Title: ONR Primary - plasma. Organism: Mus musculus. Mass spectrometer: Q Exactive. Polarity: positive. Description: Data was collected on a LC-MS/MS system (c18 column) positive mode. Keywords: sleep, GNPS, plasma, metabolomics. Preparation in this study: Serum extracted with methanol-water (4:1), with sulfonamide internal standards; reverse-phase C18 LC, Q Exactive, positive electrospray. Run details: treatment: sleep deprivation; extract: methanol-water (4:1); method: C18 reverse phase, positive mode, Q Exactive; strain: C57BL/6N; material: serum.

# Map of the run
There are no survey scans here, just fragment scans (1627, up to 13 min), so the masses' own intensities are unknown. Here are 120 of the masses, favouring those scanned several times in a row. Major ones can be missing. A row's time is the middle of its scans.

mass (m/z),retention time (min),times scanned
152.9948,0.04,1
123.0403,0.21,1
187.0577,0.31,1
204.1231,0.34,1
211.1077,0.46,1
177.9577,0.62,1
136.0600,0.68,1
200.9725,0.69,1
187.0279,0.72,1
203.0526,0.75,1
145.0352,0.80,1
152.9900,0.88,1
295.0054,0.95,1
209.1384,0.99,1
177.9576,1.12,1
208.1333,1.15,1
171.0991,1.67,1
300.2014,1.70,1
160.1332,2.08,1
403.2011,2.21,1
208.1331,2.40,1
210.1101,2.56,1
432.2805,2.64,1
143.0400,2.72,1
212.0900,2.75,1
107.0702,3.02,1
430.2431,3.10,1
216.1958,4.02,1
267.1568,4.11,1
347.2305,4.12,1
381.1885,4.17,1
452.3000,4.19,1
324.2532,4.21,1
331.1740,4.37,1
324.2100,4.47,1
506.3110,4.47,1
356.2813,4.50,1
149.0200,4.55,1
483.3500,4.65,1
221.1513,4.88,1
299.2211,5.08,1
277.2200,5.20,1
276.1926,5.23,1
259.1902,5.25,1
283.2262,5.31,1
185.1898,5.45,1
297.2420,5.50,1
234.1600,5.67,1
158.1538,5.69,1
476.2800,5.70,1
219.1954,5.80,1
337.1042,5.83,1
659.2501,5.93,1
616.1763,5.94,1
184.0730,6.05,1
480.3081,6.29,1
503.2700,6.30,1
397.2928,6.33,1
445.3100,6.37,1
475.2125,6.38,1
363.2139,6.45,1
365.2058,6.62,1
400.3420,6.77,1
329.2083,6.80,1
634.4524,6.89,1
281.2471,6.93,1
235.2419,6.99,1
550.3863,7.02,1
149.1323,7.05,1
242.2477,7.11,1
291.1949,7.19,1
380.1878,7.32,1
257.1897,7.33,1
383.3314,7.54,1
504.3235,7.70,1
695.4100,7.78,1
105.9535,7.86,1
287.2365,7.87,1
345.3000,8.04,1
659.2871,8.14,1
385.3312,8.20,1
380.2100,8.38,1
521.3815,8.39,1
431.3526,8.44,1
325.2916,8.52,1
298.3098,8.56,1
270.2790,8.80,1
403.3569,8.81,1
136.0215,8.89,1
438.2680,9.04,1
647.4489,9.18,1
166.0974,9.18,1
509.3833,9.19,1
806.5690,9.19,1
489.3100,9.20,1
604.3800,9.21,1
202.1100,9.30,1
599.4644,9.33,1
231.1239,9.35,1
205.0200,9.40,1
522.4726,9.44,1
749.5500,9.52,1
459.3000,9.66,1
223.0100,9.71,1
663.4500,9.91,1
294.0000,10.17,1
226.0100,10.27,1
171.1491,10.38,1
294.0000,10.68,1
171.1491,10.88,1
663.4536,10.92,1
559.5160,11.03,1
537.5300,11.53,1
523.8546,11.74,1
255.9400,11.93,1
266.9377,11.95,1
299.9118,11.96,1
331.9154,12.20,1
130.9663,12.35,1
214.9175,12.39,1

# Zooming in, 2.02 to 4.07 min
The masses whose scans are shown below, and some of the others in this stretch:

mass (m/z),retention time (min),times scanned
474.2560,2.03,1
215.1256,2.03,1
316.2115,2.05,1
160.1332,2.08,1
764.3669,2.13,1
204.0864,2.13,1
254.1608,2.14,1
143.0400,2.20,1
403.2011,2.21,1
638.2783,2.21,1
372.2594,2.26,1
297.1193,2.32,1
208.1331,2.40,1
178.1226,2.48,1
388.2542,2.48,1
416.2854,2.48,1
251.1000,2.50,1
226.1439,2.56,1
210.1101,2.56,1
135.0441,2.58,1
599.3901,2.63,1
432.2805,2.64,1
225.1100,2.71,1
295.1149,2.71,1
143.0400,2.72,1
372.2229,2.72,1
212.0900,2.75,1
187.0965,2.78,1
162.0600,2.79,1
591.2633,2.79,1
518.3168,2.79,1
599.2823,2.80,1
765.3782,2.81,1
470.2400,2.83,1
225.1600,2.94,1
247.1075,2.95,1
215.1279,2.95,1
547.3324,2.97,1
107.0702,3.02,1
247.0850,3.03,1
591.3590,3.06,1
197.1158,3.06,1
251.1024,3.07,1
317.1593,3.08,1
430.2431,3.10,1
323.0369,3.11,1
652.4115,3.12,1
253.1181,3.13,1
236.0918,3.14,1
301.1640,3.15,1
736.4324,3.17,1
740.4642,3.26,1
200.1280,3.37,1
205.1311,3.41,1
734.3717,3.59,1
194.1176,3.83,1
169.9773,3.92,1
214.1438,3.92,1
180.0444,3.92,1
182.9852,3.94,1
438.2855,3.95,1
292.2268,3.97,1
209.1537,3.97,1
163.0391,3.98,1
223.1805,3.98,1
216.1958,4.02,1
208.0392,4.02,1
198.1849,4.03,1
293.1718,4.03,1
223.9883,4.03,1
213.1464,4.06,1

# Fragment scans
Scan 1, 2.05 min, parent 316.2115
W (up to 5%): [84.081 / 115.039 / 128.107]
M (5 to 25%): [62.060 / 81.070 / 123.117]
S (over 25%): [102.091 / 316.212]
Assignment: Ion C16H30NO5+, likely [M+H]+ of C16H29NO5; structure open. Likely class: Fatty Acyls.
Peak formulas, by exact mass:
- m/z 62.060 C2H8NO+
- m/z 81.070 C6H9+
- m/z 102.091 C5H12NO+
- m/z 115.039 C5H7O3+
- m/z 123.117 C9H15+
- m/z 316.212 precursor
Structure candidates for C16H29NO5 [M+H]+, most likely first:
- COC(=O)CCC(=O)OCCN1C(C)(C)CC(O)CC1(C)C 0.11
- CC1(C)CC(OC(=O)CCCC(=O)O)CC(C)(C)N1CCO (in silico) 0.03
- COC(=O)CCC(=O)OC1CC(C)(C)N(CCO)C(C)(C)C1 (in silico) 0.03
- none of these 0.83

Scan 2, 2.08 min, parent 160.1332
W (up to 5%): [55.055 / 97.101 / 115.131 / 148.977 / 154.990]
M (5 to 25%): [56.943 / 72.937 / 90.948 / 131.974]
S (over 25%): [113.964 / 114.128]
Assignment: Composition C8H18NO2+; not identified further. Likely class: Carboxylic acids and derivatives.
Peak formulas, by exact mass:
- m/z 114.128 C7H16N+ (loss of CH2O2)

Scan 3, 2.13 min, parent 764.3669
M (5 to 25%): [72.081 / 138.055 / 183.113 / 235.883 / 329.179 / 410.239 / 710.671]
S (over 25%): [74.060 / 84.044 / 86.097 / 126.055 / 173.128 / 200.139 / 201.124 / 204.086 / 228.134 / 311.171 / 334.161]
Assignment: Ion C31H54N7O15+, likely [M+H]+ of C31H53N7O15; structure open.
Peak formulas, by exact mass:
- m/z 72.081 C4H10N+
- m/z 74.060 C3H8NO+
- m/z 84.044 C4H6NO+
- m/z 86.097 C5H12N+
- m/z 126.055 C6H8NO2+
- m/z 138.055 C7H8NO2+
- m/z 173.128 C8H17N2O2+
- m/z 183.113 C9H15N2O2+
- m/z 200.139 C9H18N3O2+
- m/z 201.124 C9H17N2O3+
- m/z 204.086 C8H14NO5+
- m/z 228.134 C10H18N3O3+
- m/z 311.171 C14H23N4O4+
- m/z 329.179 C9H25N6O7+

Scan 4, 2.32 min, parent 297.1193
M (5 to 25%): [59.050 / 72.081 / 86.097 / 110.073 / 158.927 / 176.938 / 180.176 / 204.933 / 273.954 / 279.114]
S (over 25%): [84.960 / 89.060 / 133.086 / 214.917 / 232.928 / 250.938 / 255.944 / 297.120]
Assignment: By mass alone: 133.086 C6H13O3+, 89.060 C4H9O2+, 86.097 C5H12N+, 72.081 C4H10N+, 59.050 C3H7O+.

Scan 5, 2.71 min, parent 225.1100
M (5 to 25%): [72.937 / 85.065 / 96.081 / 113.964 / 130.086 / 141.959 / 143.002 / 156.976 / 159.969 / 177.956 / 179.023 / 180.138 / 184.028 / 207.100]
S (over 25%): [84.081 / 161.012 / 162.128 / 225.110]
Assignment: Neutral losses: H2O to 207.100. By mass alone: 130.086 C6H12NO2+, 96.081 C6H10N+, 85.065 C5H9O+, 84.081 C5H10N+.

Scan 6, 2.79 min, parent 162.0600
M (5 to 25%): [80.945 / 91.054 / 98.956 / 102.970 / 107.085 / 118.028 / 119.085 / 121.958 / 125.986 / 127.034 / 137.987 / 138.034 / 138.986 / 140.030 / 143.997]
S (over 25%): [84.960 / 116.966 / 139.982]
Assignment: Not annotated.

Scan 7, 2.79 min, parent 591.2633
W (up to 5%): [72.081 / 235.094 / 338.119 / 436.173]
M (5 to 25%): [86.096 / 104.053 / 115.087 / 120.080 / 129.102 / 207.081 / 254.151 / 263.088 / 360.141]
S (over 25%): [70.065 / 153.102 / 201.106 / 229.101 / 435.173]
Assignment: Ion C24H43N6O7S2+, likely [M+H]+ of C24H42N6O7S2; structure open. Likely class: Polypeptides.
Peak formulas, by exact mass:
- m/z 70.065 C4H8N+
- m/z 72.081 C4H10N+
- m/z 86.096 C5H12N+
- m/z 104.053 C4H10NS+
- m/z 115.087 C5H11N2O+
- m/z 120.080 C8H10N+
- m/z 129.102 C6H13N2O+
- m/z 153.102 C8H13N2O+
- m/z 201.106 C9H17N2OS+
- m/z 338.119 C12H24N3O4S2+
- m/z 360.141 C15H26N3O3S2+
- m/z 435.173 C17H31N4O5S2+
- m/z 436.173 C21H30N3O3S2+
Structure candidates for C24H42N6O7S2 [M+H]+, most likely first:
- CSCCC(NC(=O)C(CCSC)NC(=O)C1CCCN1C(=O)C(NC(=O)CN)C(C)C)C(=O)NCC(=O)O (in silico) 0.18
- none of these 0.82

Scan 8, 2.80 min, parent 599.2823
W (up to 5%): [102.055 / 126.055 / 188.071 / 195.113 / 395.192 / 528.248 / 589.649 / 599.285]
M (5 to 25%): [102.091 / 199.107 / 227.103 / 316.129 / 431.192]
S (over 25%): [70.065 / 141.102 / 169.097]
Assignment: Ion C29H39N6O8+, likely [M+H]+ of C29H38N6O8; structure open. Likely class: Polypeptides.
Peak formulas, by exact mass:
- m/z 70.065 C4H8N+
- m/z 102.091 C5H12NO+
- m/z 141.102 C7H13N2O+
- m/z 169.097 C8H13N2O2+
- m/z 199.107 C9H15N2O3+
- m/z 227.103 C10H15N2O4+
- m/z 316.129 C16H18N3O4+
- m/z 431.192 C21H27N4O6+
- m/z 599.285 precursor
Structure candidates for C29H38N6O8 [M+H]+, most likely first:
- CC(N)C(=O)N1CCCC1C(=O)N1CCCC1C(=O)NC(CCC(=O)O)C(=O)NC(Cc1c[nH]c2ccccc12)C(=O)O (in silico) 0.22
- none of these 0.78

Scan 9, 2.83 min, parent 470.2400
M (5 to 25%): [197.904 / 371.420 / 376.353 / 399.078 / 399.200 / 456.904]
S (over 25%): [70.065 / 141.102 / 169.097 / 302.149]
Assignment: Ion C24H32N5O5+, likely [M+H]+ of C24H31N5O5; structure open. Likely class: Polypeptides.
Peak formulas, by exact mass:
- m/z 70.065 C4H8N+
- m/z 141.102 C7H13N2O+
- m/z 169.097 C8H13N2O2+
- m/z 302.149 C16H20N3O3+
Structure candidates for C24H31N5O5 [M+H]+, most likely first:
- CC(N)C(=O)N1CCCC1C(=O)N1CCCC1C(=O)NC(Cc1c[nH]c2ccccc12)C(=O)O (in silico) 0.21
- none of these 0.79

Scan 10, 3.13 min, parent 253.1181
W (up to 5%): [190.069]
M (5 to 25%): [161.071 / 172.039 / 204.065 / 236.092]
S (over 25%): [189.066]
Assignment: Composition C12H17N2O4+; not identified further.
Peak formulas, by exact mass:
- m/z 161.071 C9H9N2O+ (loss of C3H8O3)
- m/z 172.039 C10H6NO2+
- m/z 189.066 C10H9N2O2+
- m/z 204.065 C11H10NO3+
- m/z 236.092 C12H14NO4+ (loss of NH3)

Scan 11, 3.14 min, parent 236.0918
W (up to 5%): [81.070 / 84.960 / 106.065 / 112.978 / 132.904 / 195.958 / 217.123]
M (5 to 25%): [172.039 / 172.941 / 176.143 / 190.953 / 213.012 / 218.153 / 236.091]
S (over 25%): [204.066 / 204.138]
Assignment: Composition C12H14NO4+; not identified further. Another ion of the same compound would help confirm this.

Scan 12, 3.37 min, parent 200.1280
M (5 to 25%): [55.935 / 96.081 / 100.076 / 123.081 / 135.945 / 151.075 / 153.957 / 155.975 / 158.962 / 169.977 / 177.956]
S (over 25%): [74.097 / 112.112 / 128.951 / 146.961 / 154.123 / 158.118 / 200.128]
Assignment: Ion C10H18NO3+, likely [M+H]+ of C10H17NO3; structure open. Likely class: Carboxylic acids and derivatives.
Peak formulas, by exact mass:
- m/z 74.097 C4H12N+
- m/z 96.081 C6H10N+
- m/z 100.076 C5H10NO+
- m/z 112.112 C7H14N+ (loss of C3H4O3)
- m/z 123.081 C8H11O+ (loss of C2H7NO2)
- m/z 151.075 C9H11O2+
- m/z 154.123 C9H16NO+ (loss of CH2O2)
- m/z 158.118 C8H16NO2+ (loss of C2H2O)
- m/z 200.128 precursor

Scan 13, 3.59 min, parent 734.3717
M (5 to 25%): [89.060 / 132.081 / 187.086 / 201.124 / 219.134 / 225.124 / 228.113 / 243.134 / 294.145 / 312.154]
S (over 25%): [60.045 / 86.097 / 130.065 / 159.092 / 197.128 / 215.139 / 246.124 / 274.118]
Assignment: Ion C34H52N7O11+, likely [M+H]+ of C34H51N7O11; structure open. Likely class: Polypeptides.
Peak formulas, by exact mass:
- m/z 60.045 C2H6NO+
- m/z 86.097 C5H12N+
- m/z 89.060 C4H9O2+
- m/z 130.065 C9H8N+
- m/z 132.081 C9H10N+
- m/z 159.092 C10H11N2+
- m/z 187.086 C11H11N2O+
- m/z 197.128 C10H17N2O2+
- m/z 201.124 C9H17N2O3+
- m/z 215.139 C10H19N2O3+
- m/z 219.134 C9H19N2O4+
- m/z 225.124 C11H17N2O3+
- m/z 228.113 C13H14N3O+
- m/z 243.134 C11H19N2O4+
- m/z 246.124 C13H16N3O2+
- m/z 274.118 C14H16N3O3+

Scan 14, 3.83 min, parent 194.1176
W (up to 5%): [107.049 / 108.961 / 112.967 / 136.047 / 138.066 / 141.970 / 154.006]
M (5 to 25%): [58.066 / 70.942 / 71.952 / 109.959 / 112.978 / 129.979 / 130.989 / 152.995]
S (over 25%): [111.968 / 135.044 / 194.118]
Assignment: Ion C11H16NO2+, likely [M]+ of C11H16NO2; structure open.

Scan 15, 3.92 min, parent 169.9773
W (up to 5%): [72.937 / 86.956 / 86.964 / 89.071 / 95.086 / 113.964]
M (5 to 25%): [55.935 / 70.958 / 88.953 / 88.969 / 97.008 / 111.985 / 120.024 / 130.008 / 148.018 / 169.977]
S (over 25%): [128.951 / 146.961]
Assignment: Likely inorganic or metal-containing ion.

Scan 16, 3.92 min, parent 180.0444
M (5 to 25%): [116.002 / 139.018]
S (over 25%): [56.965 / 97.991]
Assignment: Likely calcium adduct ion: CaC6H10N3O+.

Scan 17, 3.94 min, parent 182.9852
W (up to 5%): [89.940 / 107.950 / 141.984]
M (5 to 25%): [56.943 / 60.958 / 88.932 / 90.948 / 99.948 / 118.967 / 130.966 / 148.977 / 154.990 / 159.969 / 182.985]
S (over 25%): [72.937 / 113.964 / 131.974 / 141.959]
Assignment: Likely inorganic or metal-containing ion.

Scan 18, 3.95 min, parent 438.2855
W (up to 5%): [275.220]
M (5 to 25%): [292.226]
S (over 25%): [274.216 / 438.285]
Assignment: Tentative composition C24H40NO6+.
Peak formulas, by exact mass:
- m/z 274.216 C18H28NO+
- m/z 292.226 C18H30NO2+
- m/z 438.285 precursor

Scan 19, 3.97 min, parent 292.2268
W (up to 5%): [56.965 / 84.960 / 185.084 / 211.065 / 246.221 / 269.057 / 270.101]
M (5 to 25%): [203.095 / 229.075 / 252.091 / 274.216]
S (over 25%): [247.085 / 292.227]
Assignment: Tentative composition C18H30NO2+. A better scan would help confirm this.

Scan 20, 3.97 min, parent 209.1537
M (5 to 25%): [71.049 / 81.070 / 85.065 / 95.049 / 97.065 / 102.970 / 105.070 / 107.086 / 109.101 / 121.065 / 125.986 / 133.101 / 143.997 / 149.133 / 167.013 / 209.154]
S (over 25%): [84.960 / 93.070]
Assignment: Ion C13H21O2+, likely [M+H]+ of C13H20O2; structure open. Some main peaks are unassigned, so the spectrum may be mixed.

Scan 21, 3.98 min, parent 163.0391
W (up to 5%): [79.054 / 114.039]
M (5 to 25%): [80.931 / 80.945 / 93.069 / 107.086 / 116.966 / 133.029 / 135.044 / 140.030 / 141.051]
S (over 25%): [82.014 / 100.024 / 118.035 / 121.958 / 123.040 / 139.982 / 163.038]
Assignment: Tentative composition C9H7O3+. Possibly formed in the source. Some main peaks are unassigned, so the spectrum may be mixed.

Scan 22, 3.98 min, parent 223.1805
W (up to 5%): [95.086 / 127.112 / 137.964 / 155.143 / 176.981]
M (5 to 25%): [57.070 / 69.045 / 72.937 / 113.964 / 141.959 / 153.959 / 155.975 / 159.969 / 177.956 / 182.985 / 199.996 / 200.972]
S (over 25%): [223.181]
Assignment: Tentative composition C13H23N2O+.

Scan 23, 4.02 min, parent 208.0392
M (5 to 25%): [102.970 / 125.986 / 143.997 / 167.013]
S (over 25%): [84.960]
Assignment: Likely calcium adduct ion: CaC7H10N3O2+.

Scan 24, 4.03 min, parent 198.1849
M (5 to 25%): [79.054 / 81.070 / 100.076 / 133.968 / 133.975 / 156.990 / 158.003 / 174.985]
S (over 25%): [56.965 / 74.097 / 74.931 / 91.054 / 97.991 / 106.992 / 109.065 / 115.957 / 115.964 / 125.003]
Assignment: Tentative composition C12H24NO+. Some main peaks are unassigned, so the spectrum may be mixed.

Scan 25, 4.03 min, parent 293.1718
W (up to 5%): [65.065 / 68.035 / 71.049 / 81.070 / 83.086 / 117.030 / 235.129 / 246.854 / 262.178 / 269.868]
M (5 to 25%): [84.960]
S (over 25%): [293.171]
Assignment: Tentative composition C15H26NaO4+. A better scan would help confirm this.

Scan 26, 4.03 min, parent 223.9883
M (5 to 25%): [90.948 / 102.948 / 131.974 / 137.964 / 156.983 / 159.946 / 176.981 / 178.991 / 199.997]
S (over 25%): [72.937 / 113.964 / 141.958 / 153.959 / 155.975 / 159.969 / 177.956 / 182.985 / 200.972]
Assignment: Likely inorganic or metal-containing ion.

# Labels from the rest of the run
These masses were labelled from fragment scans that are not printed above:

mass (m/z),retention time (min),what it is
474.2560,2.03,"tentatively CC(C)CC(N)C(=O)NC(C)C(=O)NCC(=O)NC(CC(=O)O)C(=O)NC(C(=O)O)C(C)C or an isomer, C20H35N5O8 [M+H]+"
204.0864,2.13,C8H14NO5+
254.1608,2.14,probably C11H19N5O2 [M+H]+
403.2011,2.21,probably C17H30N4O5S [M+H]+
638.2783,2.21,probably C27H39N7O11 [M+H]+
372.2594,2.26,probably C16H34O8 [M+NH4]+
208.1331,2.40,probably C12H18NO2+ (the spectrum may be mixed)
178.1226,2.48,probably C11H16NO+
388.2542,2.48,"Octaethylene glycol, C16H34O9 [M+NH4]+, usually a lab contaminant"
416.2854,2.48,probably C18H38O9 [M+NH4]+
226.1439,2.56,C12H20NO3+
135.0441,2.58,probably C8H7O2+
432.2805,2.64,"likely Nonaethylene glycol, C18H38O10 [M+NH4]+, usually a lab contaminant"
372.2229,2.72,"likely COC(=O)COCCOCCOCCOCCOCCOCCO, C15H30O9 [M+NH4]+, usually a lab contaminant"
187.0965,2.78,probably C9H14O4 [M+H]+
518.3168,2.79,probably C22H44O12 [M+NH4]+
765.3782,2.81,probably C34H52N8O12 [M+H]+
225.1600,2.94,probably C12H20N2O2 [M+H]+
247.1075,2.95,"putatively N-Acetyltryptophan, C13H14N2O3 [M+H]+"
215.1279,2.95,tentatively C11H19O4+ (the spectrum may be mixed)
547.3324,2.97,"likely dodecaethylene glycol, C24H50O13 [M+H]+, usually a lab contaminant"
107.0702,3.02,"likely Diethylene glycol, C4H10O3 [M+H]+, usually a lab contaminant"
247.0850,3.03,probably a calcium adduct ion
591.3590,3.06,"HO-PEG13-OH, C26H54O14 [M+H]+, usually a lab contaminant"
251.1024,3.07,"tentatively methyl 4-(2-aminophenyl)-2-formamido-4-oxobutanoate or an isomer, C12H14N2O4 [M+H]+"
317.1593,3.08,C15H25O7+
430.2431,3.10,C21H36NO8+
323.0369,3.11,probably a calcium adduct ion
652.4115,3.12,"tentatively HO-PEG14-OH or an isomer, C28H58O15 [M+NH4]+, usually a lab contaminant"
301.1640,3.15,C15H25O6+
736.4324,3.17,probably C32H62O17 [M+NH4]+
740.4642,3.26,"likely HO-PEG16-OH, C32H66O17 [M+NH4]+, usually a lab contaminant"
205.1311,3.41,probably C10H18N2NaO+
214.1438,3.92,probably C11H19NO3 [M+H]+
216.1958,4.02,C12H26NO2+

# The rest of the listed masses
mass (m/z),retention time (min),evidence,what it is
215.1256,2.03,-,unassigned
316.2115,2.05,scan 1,probably C16H29NO5 [M+H]+
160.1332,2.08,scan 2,C8H18NO2+
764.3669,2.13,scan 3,probably C31H53N7O15 [M+H]+
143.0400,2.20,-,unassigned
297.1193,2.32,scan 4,unassigned
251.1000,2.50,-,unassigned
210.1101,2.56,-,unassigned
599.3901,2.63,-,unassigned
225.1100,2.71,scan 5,unassigned
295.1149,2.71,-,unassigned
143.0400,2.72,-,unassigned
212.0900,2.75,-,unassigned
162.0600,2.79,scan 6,unassigned
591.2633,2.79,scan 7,probably C24H42N6O7S2 [M+H]+
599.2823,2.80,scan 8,probably C29H38N6O8 [M+H]+
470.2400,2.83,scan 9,probably C24H31N5O5 [M+H]+
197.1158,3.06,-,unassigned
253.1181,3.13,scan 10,C12H17N2O4+
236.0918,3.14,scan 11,probably C12H14NO4+
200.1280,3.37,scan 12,probably C10H17NO3 [M+H]+
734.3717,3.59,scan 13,probably C34H51N7O11 [M+H]+
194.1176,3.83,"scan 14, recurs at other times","probably C11H16NO2 [M]+ (perhaps background, or a peak's tail)"
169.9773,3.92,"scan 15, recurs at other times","probably an inorganic or metal-containing ion (perhaps background, or a peak's tail)"
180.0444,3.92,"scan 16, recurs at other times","probably a calcium adduct ion (perhaps background, or a peak's tail)"
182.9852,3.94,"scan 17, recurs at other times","probably an inorganic or metal-containing ion (perhaps background, or a peak's tail)"
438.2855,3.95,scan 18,tentatively C24H40NO6+
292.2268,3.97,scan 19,tentatively C18H30NO2+
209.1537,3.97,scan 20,probably C13H20O2 [M+H]+ (the spectrum may be mixed)
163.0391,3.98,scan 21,tentatively C9H7O3+ (the spectrum may be mixed)
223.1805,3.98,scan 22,tentatively C13H23N2O+
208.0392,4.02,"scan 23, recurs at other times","probably a calcium adduct ion (perhaps background, or a peak's tail)"
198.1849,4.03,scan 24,tentatively C12H24NO+ (the spectrum may be mixed)
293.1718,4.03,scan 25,tentatively C15H26NaO4+
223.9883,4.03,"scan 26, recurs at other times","probably an inorganic or metal-containing ion (perhaps background, or a peak's tail)"
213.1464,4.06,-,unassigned